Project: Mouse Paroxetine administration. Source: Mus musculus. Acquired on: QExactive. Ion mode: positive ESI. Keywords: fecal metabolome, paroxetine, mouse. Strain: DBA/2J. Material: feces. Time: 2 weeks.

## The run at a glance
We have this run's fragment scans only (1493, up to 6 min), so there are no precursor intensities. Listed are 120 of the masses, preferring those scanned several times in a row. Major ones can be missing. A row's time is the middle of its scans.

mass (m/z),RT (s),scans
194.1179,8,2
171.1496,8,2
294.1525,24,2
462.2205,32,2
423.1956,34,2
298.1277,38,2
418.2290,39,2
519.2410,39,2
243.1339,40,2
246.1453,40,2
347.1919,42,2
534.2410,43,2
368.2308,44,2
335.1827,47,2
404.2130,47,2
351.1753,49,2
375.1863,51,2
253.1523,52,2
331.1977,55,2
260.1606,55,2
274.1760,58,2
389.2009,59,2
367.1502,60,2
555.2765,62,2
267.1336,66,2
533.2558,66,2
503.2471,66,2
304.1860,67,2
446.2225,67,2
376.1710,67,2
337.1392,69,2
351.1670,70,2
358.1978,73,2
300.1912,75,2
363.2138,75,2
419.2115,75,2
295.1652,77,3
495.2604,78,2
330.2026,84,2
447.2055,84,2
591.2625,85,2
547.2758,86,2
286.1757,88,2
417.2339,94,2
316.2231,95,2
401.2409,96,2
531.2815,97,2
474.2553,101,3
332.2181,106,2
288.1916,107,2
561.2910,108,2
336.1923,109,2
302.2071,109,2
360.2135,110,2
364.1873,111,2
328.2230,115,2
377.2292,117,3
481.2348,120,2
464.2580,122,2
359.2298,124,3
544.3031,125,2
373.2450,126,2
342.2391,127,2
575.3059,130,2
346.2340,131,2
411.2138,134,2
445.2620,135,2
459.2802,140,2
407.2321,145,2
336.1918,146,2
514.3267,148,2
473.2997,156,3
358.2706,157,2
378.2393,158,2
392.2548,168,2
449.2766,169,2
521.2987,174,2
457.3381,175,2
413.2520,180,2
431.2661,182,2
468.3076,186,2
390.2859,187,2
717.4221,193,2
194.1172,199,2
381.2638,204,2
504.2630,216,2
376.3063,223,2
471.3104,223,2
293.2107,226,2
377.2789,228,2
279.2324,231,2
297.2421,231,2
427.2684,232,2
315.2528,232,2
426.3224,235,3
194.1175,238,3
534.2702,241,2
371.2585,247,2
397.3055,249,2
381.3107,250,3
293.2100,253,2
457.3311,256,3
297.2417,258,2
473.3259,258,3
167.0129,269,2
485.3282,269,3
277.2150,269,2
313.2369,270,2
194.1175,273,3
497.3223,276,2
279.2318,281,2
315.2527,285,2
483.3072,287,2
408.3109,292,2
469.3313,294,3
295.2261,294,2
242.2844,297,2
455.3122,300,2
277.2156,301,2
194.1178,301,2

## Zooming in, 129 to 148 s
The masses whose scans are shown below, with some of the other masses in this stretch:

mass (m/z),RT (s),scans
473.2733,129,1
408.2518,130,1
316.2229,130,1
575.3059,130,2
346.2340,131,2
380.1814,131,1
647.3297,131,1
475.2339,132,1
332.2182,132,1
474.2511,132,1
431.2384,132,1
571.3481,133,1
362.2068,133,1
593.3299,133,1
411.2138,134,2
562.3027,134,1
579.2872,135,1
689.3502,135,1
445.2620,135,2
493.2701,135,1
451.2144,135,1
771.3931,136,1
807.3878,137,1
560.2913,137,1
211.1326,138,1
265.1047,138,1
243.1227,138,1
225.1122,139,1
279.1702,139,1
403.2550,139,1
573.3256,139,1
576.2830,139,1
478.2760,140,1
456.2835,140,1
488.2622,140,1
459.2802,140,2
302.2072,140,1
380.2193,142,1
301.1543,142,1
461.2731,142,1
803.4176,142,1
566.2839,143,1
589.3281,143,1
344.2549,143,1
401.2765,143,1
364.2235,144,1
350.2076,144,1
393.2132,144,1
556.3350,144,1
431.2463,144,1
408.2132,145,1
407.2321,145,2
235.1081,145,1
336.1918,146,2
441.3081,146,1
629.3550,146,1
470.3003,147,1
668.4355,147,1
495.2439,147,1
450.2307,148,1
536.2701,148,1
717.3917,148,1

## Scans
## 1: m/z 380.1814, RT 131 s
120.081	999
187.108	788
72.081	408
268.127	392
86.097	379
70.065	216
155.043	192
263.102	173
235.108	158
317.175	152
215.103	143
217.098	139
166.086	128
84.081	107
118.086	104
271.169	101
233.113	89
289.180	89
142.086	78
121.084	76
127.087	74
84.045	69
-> Tentatively Asp-Val-Phe, CC(C)C(NC(=O)C(N)CC(=O)O)C(=O)NC(Cc1ccccc1)C(=O)O or a related isomer (C18H25N3O6, [M+H]+). Class: Polypeptides.
Fragment ions: 70.065 C4H8N+; 72.081 C4H10N+; 84.045 C4H6NO+; 84.081 C5H10N+; 86.097 C5H12N+; 118.086 C5H12NO2+; 127.087 C6H11N2O+; 142.086 C7H12NO2+; 166.086 C9H12NO2+; 187.108 C8H15N2O3+; 215.103 C9H15N2O4+; 217.098 C12H13N2O2+; 233.113 C9H17N2O5+; 235.108 C12H15N2O3+; 263.102 C13H15N2O4+; 271.169 C16H21N3O+•; 317.175 C17H23N3O3+•
Structure candidates for C18H25N3O6 [M+H]+, most likely first: Asp-Val-Phe, CC(C)C(NC(=O)C(N)CC(=O)O)C(=O)NC(Cc1ccccc1)C(=O)O, p=41%; not listed, p=59%

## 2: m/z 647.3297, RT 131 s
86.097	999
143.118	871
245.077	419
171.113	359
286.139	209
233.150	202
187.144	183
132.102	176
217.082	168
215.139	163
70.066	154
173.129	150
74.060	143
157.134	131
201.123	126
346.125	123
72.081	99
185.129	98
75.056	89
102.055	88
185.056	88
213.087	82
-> Likely formula C27H46N6O12 ([M+H]+, ion C27H47N6O12+).
Fragment ions: 70.066 C4H8N+; 72.081 C4H10N+; 74.060 C3H8NO+; 75.056 C2H7N2O+; 86.097 C5H12N+; 102.055 C4H8NO2+; 132.102 C6H14NO2+; 143.118 C7H15N2O+; 157.134 C8H17N2O+; 171.113 C8H15N2O2+; 173.129 C8H17N2O2+; 185.129 C9H17N2O2+; 187.144 C9H19N2O2+; 201.123 C9H17N2O3+; 213.087 C9H13N2O4+; 215.139 C10H19N2O3+; 233.150 C10H21N2O4+; 245.077 C9H13N2O6+; 286.139 C12H20N3O5+; 346.125 C13H20N3O8+

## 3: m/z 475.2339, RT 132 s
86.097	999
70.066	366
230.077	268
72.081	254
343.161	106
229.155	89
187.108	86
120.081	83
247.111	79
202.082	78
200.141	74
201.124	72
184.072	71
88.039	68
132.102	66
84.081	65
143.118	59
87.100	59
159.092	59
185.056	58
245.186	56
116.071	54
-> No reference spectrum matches. No formula scored well. Low-mass fragments fit 116.071 C5H10NO2+, 88.039 C3H6NO2+, 86.097 C5H12N+, 84.081 C5H10N+, 72.081 C4H10N+, 70.066 C4H8N+. Possible markers: 70.066 (proline immonium).

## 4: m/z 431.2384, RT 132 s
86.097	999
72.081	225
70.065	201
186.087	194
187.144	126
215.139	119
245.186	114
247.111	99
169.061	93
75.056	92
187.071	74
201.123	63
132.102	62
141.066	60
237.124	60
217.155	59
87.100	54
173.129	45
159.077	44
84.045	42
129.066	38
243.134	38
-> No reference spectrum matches. No formula scored well. Low-mass fragments fit 169.061 C7H9N2O3+, 141.066 C6H9N2O2+, 86.097 C5H12N+, 75.056 C2H7N2O+, 72.081 C4H10N+, 70.065 C4H8N+. Possible markers: 86.097 (leucine or isoleucine immonium), 70.065 (proline immonium).

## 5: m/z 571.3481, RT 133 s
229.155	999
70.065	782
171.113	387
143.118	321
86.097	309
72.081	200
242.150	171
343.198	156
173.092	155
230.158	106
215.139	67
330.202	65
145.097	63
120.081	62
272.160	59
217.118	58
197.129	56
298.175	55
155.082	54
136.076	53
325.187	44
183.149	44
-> Likely formula C26H46N6O8 ([M+H]+, ion C26H47N6O8+).
Fragment ions: 70.065 C4H8N+; 72.081 C4H10N+; 86.097 C5H12N+; 136.076 C8H10NO+; 143.118 C7H15N2O+; 145.097 C6H13N2O2+; 155.082 C7H11N2O2+; 171.113 C8H15N2O2+; 173.092 C7H13N2O3+; 183.149 C10H19N2O+; 197.129 C10H17N2O2+; 215.139 C10H19N2O3+; 217.118 C9H17N2O4+; 229.155 C11H21N2O3+; 242.150 C11H20N3O3+; 272.160 C12H22N3O4+; 298.175 C14H24N3O4+; 330.202 C15H28N3O5+; 343.198 C15H27N4O5+

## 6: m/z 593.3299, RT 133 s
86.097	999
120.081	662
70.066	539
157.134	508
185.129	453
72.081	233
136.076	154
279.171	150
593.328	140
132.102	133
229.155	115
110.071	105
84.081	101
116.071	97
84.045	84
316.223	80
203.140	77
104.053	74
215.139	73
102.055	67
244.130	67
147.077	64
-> Comes out with scan 5, and together they fit one molecule, C26H46N6O8, as [M+H]+ there and [M+Na]+ here. The ion is then C26H46N6NaO8+.
Fragment ions: 70.066 C4H8N+; 72.081 C4H10N+; 84.045 C4H6NO+; 84.081 C5H10N+; 86.097 C5H12N+; 102.055 C4H8NO2+; 110.071 C5H8N3+; 116.071 C5H10NO2+; 132.102 C6H14NO2+; 136.076 C8H10NO+; 147.077 C5H11N2O3+; 157.134 C8H17N2O+; 185.129 C9H17N2O2+; 203.140 C9H19N2O3+; 215.139 C10H19N2O3+; 229.155 C11H21N2O3+; 279.171 C15H23N2O3+; 593.328 C26H46N6NaO8+ (precursor)

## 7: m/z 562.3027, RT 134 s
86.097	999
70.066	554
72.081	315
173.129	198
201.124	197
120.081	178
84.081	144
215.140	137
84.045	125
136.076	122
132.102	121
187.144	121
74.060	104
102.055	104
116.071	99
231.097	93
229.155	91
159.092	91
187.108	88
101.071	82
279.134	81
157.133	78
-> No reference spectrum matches. No formula scored well. Low-mass fragments fit 159.092 C10H11N2+, 116.071 C5H10NO2+, 102.055 C4H8NO2+, 101.071 C4H9N2O+, 86.097 C5H12N+, 84.081 C5H10N+, 84.045 C4H6NO+, 74.060 C3H8NO+, 72.081 C4H10N+, 70.066 C4H8N+. Possible markers: 86.097 (leucine or isoleucine immonium), 70.066 (proline immonium).

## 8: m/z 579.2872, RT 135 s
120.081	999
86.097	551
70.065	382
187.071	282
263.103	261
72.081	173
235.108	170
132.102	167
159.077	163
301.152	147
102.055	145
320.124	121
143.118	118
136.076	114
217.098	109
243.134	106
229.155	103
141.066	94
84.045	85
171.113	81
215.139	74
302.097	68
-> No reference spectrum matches. Formula candidates: C24H43N4O12+, score 0.12. Low-mass fragments fit 141.066 C6H9N2O2+, 102.055 C4H8NO2+, 86.097 C5H12N+, 84.045 C4H6NO+, 72.081 C4H10N+, 70.065 C4H8N+. Possible markers: 86.097 (leucine or isoleucine immonium), 70.065 (proline immonium).

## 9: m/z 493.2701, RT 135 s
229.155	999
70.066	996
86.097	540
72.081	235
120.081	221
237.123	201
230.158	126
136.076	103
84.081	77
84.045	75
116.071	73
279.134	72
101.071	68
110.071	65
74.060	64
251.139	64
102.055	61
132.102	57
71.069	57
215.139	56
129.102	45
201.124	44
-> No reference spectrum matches. Formula candidates: C29H37N2O5+, score 0.24. Low-mass fragments fit 116.071 C5H10NO2+, 102.055 C4H8NO2+, 101.071 C4H9N2O+, 86.097 C5H12N+, 84.081 C5H10N+, 84.045 C4H6NO+, 74.060 C3H8NO+, 72.081 C4H10N+, 70.066 C4H8N+. Possible markers: 86.097 (leucine or isoleucine immonium), 70.066 (proline immonium).

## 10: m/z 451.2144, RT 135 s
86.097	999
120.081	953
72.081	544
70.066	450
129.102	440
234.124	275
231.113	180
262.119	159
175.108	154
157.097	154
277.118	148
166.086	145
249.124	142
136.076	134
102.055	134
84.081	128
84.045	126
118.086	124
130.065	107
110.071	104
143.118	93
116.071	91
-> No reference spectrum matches. No formula scored well. Low-mass fragments fit 130.065 C9H8N+, 118.086 C5H12NO2+, 116.071 C5H10NO2+, 102.055 C4H8NO2+, 86.097 C5H12N+, 84.081 C5H10N+, 84.045 C4H6NO+, 72.081 C4H10N+, 70.066 C4H8N+. Possible markers: 86.097 (leucine or isoleucine immonium), 70.066 (proline immonium).

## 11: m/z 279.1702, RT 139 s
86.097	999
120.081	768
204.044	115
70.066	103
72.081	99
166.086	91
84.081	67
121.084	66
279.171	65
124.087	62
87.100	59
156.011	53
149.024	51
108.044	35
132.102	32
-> [M+H]+, C15H22N2O3, CC(C)CC(N)C(=O)NC(Cc1ccccc1)C(=O)O, H-Leu-Phe-OH [level 2] Stereochemistry is not determined. Compound class: Organic acids and derivatives > Carboxylic acids and derivatives.
Fragment ions: 70.066 C4H8N+; 72.081 C4H10N+; 84.081 C5H10N+; 86.097 C5H12N+; 132.102 C6H14NO2+; 149.024 C8H5O3+; 166.086 C9H12NO2+; 279.171 C15H23N2O3+ (precursor)

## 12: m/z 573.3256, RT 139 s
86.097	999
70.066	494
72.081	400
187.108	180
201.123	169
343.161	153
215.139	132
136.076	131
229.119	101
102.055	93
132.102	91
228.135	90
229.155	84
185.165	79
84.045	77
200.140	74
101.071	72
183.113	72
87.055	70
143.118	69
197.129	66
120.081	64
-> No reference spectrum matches. Formula candidates: C25H45N6O9+, score 0.10. Low-mass fragments fit 102.055 C4H8NO2+, 101.071 C4H9N2O+, 87.055 C3H7N2O+, 86.097 C5H12N+, 84.045 C4H6NO+, 72.081 C4H10N+, 70.066 C4H8N+. Possible markers: 86.097 (leucine or isoleucine immonium), 70.066 (proline immonium).

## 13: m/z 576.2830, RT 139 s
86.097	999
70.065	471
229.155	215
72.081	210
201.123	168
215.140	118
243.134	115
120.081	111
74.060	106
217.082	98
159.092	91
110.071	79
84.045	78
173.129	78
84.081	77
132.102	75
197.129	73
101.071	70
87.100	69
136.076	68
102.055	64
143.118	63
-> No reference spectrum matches. No formula scored well. Low-mass fragments fit 159.092 C10H11N2+, 102.055 C4H8NO2+, 101.071 C4H9N2O+, 86.097 C5H12N+, 84.081 C5H10N+, 84.045 C4H6NO+, 74.060 C3H8NO+, 72.081 C4H10N+, 70.065 C4H8N+. Possible markers: 86.097 (leucine or isoleucine immonium), 70.065 (proline immonium).

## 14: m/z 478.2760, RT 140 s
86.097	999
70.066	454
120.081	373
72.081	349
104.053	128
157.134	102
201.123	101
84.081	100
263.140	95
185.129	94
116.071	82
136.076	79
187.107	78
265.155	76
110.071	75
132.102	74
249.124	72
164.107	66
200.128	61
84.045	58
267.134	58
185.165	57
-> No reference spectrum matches. No formula scored well. Low-mass fragments fit 116.071 C5H10NO2+, 86.097 C5H12N+, 84.081 C5H10N+, 84.045 C4H6NO+, 72.081 C4H10N+, 70.066 C4H8N+. Possible markers: 86.097 (leucine or isoleucine immonium), 70.066 (proline immonium).

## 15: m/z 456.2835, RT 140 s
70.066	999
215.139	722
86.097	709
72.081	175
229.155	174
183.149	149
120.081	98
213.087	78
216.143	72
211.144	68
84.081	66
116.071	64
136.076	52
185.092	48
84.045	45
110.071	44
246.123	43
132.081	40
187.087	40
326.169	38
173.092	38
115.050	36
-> Likely formula C21H37N5O6 ([M+H]+, ion C21H38N5O6+). Class: Polypeptides. A better scan would help confirm this.
Fragment ions: 70.066 C4H8N+; 72.081 C4H10N+; 84.045 C4H6NO+; 84.081 C5H10N+; 86.097 C5H12N+; 110.071 C5H8N3+; 116.071 C5H10NO2+; 132.081 C9H10N+; 136.076 C8H10NO+; 183.149 C10H19N2O+; 185.092 C8H13N2O3+; 187.087 C11H11N2O+; 211.144 C11H19N2O2+; 213.087 C9H13N2O4+; 215.139 C10H19N2O3+; 229.155 C11H21N2O3+; 246.123 C13H16N3O2+

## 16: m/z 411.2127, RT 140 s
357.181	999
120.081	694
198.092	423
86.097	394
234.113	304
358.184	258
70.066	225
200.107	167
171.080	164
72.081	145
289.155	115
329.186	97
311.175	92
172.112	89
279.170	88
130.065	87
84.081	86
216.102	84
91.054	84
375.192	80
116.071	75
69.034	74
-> Likely formula C20H30N2O7 ([M+H]+, ion C20H31N2O7+). Class: Carboxylic acids and derivatives.
Fragment ions: 69.034 C4H5O+; 70.066 C4H8N+; 72.081 C4H10N+; 84.081 C5H10N+; 86.097 C5H12N+; 91.054 C7H7+; 116.071 C5H10NO2+; 130.065 C9H8N+; 171.080 C12H11O+; 172.112 C12H14N+; 198.092 C13H12NO+; 200.107 C13H14NO+; 216.102 C13H14NO2+; 234.113 C13H16NO3+; 279.170 C15H23N2O3+; 289.155 C16H21N2O3+; 311.175 C19H23N2O2+; 329.186 C19H25N2O3+; 357.181 C20H25N2O4+ (loss of 3 H2O); 375.192 C20H27N2O5+ (loss of 2 H2O)

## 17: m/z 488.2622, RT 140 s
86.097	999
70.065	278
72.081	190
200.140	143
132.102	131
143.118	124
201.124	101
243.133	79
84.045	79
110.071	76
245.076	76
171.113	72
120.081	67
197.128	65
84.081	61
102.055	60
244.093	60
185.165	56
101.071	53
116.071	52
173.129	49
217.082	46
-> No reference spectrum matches. No formula scored well. Low-mass fragments fit 116.071 C5H10NO2+, 102.055 C4H8NO2+, 101.071 C4H9N2O+, 86.097 C5H12N+, 84.081 C5H10N+, 84.045 C4H6NO+, 72.081 C4H10N+, 70.065 C4H8N+. Possible markers: 86.097 (leucine or isoleucine immonium), 70.065 (proline immonium).

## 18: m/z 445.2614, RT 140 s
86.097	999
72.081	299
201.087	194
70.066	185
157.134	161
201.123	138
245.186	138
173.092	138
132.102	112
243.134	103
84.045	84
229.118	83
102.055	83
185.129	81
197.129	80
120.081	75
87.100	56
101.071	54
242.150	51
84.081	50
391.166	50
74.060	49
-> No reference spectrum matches. No formula scored well. Low-mass fragments fit 102.055 C4H8NO2+, 101.071 C4H9N2O+, 86.097 C5H12N+, 84.081 C5H10N+, 84.045 C4H6NO+, 72.081 C4H10N+, 70.066 C4H8N+. Possible markers: 86.097 (leucine or isoleucine immonium), 70.066 (proline immonium).

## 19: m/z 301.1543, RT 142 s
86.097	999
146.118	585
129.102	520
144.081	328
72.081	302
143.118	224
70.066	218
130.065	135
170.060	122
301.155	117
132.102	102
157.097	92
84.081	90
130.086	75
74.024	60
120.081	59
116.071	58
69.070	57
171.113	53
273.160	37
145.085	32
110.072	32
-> Elutes with scan 11, and together they fit one molecule, C15H22N2O3, as [M+H]+ there and [M+Na]+ here. Without that clue: Best ion formula, uncertain: C17H21N2O3+. A better scan would help confirm this.
Fragment ions: 69.070 C5H9+; 70.066 C4H8N+; 72.081 C4H10N+; 74.024 C2H4NO2+; 84.081 C5H10N+; 86.097 C5H12N+; 116.071 C5H10NO2+; 129.102 C6H13N2O+; 130.065 C9H8N+; 130.086 C6H12NO2+; 132.102 C6H14NO2+; 143.118 C7H15N2O+; 144.081 C10H10N+; 146.118 C7H16NO2+; 157.097 C7H13N2O2+; 170.060 C11H8NO+; 171.113 C8H15N2O2+; 301.155 C17H21N2O3+ (precursor)

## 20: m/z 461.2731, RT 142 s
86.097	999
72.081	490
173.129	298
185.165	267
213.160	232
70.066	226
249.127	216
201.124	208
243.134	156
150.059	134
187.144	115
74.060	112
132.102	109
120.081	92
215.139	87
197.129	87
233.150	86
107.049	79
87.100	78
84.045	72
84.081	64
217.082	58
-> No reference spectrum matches. No formula scored well. Low-mass fragments fit 86.097 C5H12N+, 84.081 C5H10N+, 84.045 C4H6NO+, 74.060 C3H8NO+, 72.081 C4H10N+, 70.066 C4H8N+. Possible markers: 86.097 (leucine or isoleucine immonium), 70.066 (proline immonium).

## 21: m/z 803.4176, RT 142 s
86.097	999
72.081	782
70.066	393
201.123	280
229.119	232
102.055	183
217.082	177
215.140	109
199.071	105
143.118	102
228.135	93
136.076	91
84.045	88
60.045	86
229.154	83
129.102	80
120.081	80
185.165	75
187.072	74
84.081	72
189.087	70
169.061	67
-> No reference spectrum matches. No formula scored well. Low-mass fragments fit 169.061 C7H9N2O3+, 102.055 C4H8NO2+, 86.097 C5H12N+, 84.081 C5H10N+, 84.045 C4H6NO+, 72.081 C4H10N+, 70.066 C4H8N+, 60.045 C2H6NO+. Possible markers: 86.097 (leucine or isoleucine immonium), 70.066 (proline immonium).

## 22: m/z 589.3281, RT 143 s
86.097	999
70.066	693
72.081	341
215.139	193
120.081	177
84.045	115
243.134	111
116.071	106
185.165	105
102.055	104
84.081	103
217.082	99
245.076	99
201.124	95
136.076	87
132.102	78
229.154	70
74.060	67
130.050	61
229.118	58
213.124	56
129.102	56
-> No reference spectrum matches. No formula scored well. Low-mass fragments fit 132.102 C6H14NO2+, 130.050 C5H8NO3+, 116.071 C5H10NO2+, 102.055 C4H8NO2+, 86.097 C5H12N+, 84.081 C5H10N+, 84.045 C4H6NO+, 74.060 C3H8NO+, 72.081 C4H10N+, 70.066 C4H8N+. Possible markers: 86.097 (leucine or isoleucine immonium), 70.066 (proline immonium).

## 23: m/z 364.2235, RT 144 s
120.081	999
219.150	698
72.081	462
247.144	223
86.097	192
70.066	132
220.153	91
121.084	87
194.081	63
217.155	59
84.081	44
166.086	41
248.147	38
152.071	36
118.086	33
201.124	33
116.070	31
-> Tentatively Val-Phe-Val, CC(C)C(N)C(=O)NC(Cc1ccccc1)C(=O)NC(C(=O)O)C(C)C or a related isomer (C19H29N3O4, [M+H]+).
Fragment ions: 70.066 C4H8N+; 72.081 C4H10N+; 84.081 C5H10N+; 86.097 C5H12N+; 166.086 C9H12NO2+; 194.081 C10H12NO3+; 217.155 C10H21N2O3+; 219.150 C13H19N2O+; 247.144 C14H19N2O2+

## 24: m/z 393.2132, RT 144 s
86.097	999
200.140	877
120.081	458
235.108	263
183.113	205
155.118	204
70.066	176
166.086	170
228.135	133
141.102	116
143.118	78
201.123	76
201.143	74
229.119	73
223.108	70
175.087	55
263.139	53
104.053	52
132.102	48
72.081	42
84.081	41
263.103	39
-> Tentatively Leu-Asn-Phe, CC(C)CC(N)C(=O)NC(CC(N)=O)C(=O)NC(Cc1ccccc1)C(=O)O or a related isomer (C19H28N4O5, [M+H]+). Class: Polypeptides.
Fragment ions: 70.066 C4H8N+; 72.081 C4H10N+; 84.081 C5H10N+; 86.097 C5H12N+; 132.102 C6H14NO2+; 141.102 C7H13N2O+; 143.118 C7H15N2O+; 155.118 C8H15N2O+; 166.086 C9H12NO2+; 175.087 C10H11N2O+; 183.113 C9H15N2O2+; 200.140 C9H18N3O2+; 201.123 C9H17N2O3+; 223.108 C11H15N2O3+; 228.135 C10H18N3O3+; 229.119 C10H17N2O4+; 235.108 C12H15N2O3+; 263.139 C14H19N2O3+

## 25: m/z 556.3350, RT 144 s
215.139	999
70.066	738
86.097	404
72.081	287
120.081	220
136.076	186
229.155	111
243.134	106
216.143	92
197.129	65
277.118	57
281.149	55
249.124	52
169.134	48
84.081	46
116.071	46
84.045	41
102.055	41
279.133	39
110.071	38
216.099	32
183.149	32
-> Likely formula C26H45N5O8 ([M+H]+, ion C26H46N5O8+).
Fragment ions: 70.066 C4H8N+; 72.081 C4H10N+; 84.045 C4H6NO+; 84.081 C5H10N+; 86.097 C5H12N+; 102.055 C4H8NO2+; 116.071 C5H10NO2+; 136.076 C8H10NO+; 169.134 C9H17N2O+; 197.129 C10H17N2O2+; 215.139 C10H19N2O3+; 229.155 C11H21N2O3+; 243.134 C11H19N2O4+; 249.124 C13H17N2O3+; 277.118 C14H17N2O4+; 281.149 C14H21N2O4+

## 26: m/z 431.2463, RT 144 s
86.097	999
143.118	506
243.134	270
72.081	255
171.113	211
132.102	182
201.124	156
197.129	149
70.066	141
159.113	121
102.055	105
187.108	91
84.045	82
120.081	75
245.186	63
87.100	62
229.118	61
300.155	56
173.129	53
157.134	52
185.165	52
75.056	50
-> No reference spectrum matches. No formula scored well. Low-mass fragments fit 102.055 C4H8NO2+, 86.097 C5H12N+, 84.045 C4H6NO+, 72.081 C4H10N+, 70.066 C4H8N+. Possible markers: 86.097 (leucine or isoleucine immonium).

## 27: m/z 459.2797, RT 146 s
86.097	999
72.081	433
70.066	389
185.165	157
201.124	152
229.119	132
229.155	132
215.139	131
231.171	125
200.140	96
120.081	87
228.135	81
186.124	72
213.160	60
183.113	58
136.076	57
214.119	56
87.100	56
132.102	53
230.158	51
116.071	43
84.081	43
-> Best ion formula, uncertain: C21H39N4O7+.
Fragment ions: 70.066 C4H8N+; 72.081 C4H10N+; 84.081 C5H10N+; 86.097 C5H12N+; 116.071 C5H10NO2+; 132.102 C6H14NO2+; 136.076 C8H10NO+; 183.113 C9H15N2O2+; 185.165 C10H21N2O+; 186.124 C8H16N3O2+; 200.140 C9H18N3O2+; 201.124 C9H17N2O3+; 213.160 C11H21N2O2+; 214.119 C9H16N3O3+; 215.139 C10H19N2O3+; 228.135 C10H18N3O3+; 229.119 C10H17N2O4+; 229.155 C11H21N2O3+; 231.171 C11H23N2O3+

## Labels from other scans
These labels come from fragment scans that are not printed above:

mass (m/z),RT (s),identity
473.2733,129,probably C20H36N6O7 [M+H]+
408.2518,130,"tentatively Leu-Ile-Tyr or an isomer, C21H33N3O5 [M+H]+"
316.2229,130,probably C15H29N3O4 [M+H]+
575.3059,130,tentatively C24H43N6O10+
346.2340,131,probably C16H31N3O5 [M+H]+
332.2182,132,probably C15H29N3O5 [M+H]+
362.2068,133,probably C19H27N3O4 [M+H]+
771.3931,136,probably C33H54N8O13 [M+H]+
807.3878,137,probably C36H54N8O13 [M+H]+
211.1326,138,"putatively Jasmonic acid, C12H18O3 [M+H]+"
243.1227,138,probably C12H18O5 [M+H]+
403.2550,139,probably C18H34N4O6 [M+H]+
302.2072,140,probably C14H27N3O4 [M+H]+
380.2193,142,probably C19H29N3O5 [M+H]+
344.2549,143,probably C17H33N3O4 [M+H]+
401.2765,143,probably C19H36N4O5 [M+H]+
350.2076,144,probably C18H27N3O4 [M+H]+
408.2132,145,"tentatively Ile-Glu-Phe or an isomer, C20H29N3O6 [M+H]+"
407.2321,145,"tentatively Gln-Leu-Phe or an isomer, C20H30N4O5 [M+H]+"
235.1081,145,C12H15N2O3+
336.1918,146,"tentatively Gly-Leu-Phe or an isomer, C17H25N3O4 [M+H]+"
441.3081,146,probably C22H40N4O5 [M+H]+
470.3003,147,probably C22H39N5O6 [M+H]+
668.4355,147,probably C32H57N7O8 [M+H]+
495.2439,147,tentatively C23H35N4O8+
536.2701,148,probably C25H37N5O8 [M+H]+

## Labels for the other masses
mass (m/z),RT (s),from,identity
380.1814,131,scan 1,"tentatively Asp-Val-Phe or an isomer, C18H25N3O6 [M+H]+"
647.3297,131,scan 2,probably C27H46N6O12 [M+H]+
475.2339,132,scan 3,no label
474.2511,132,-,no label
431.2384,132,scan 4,no label
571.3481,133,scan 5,probably C26H46N6O8 [M+H]+
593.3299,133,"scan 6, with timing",probably [M+Na]+ of the molecule that gives 571.3481 (C26H46N6O8)
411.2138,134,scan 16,probably C20H30N2O7 [M+H]+
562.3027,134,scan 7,no label
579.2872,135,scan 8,no label
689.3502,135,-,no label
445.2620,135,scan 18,no label
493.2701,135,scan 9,no label
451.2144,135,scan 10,no label
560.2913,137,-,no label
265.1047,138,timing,probably [M+Na]+ of the molecule that gives 243.1227 (C12H18O5)
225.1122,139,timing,probably [M+H-H2O]+ of the molecule that gives 243.1227 (C12H18O5)
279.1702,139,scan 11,"putatively H-Leu-Phe-OH or an isomer, C15H22N2O3 [M+H]+"
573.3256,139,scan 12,no label
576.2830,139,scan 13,no label
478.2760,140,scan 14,no label
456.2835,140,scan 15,probably C21H37N5O6 [M+H]+
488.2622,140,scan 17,no label
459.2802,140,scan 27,tentatively C21H39N4O7+
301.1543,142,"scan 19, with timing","tentatively C17H21N2O3+, though it may just be [M+Na]+ of the molecule that gives 279.1702 (putatively H-Leu-Phe-OH or an isomer)"
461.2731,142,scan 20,no label
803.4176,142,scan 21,no label
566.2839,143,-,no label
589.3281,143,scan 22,no label
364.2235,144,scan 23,"tentatively Val-Phe-Val or an isomer, C19H29N3O4 [M+H]+"
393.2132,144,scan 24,"tentatively Leu-Asn-Phe or an isomer, C19H28N4O5 [M+H]+"
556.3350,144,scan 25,probably C26H45N5O8 [M+H]+
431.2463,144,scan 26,no label
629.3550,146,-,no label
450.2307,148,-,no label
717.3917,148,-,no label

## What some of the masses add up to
- At 133 s, 2 masses probably come from one molecule, C26H46N6O8: 571.3481 [M+H]+ and 593.3299 [M+Na]+.
- At 138 s, 3 masses probably come from one molecule, C12H18O5: 243.1227 [M+H]+, 265.1047 [M+Na]+ and 225.1122 [M+H-H2O]+.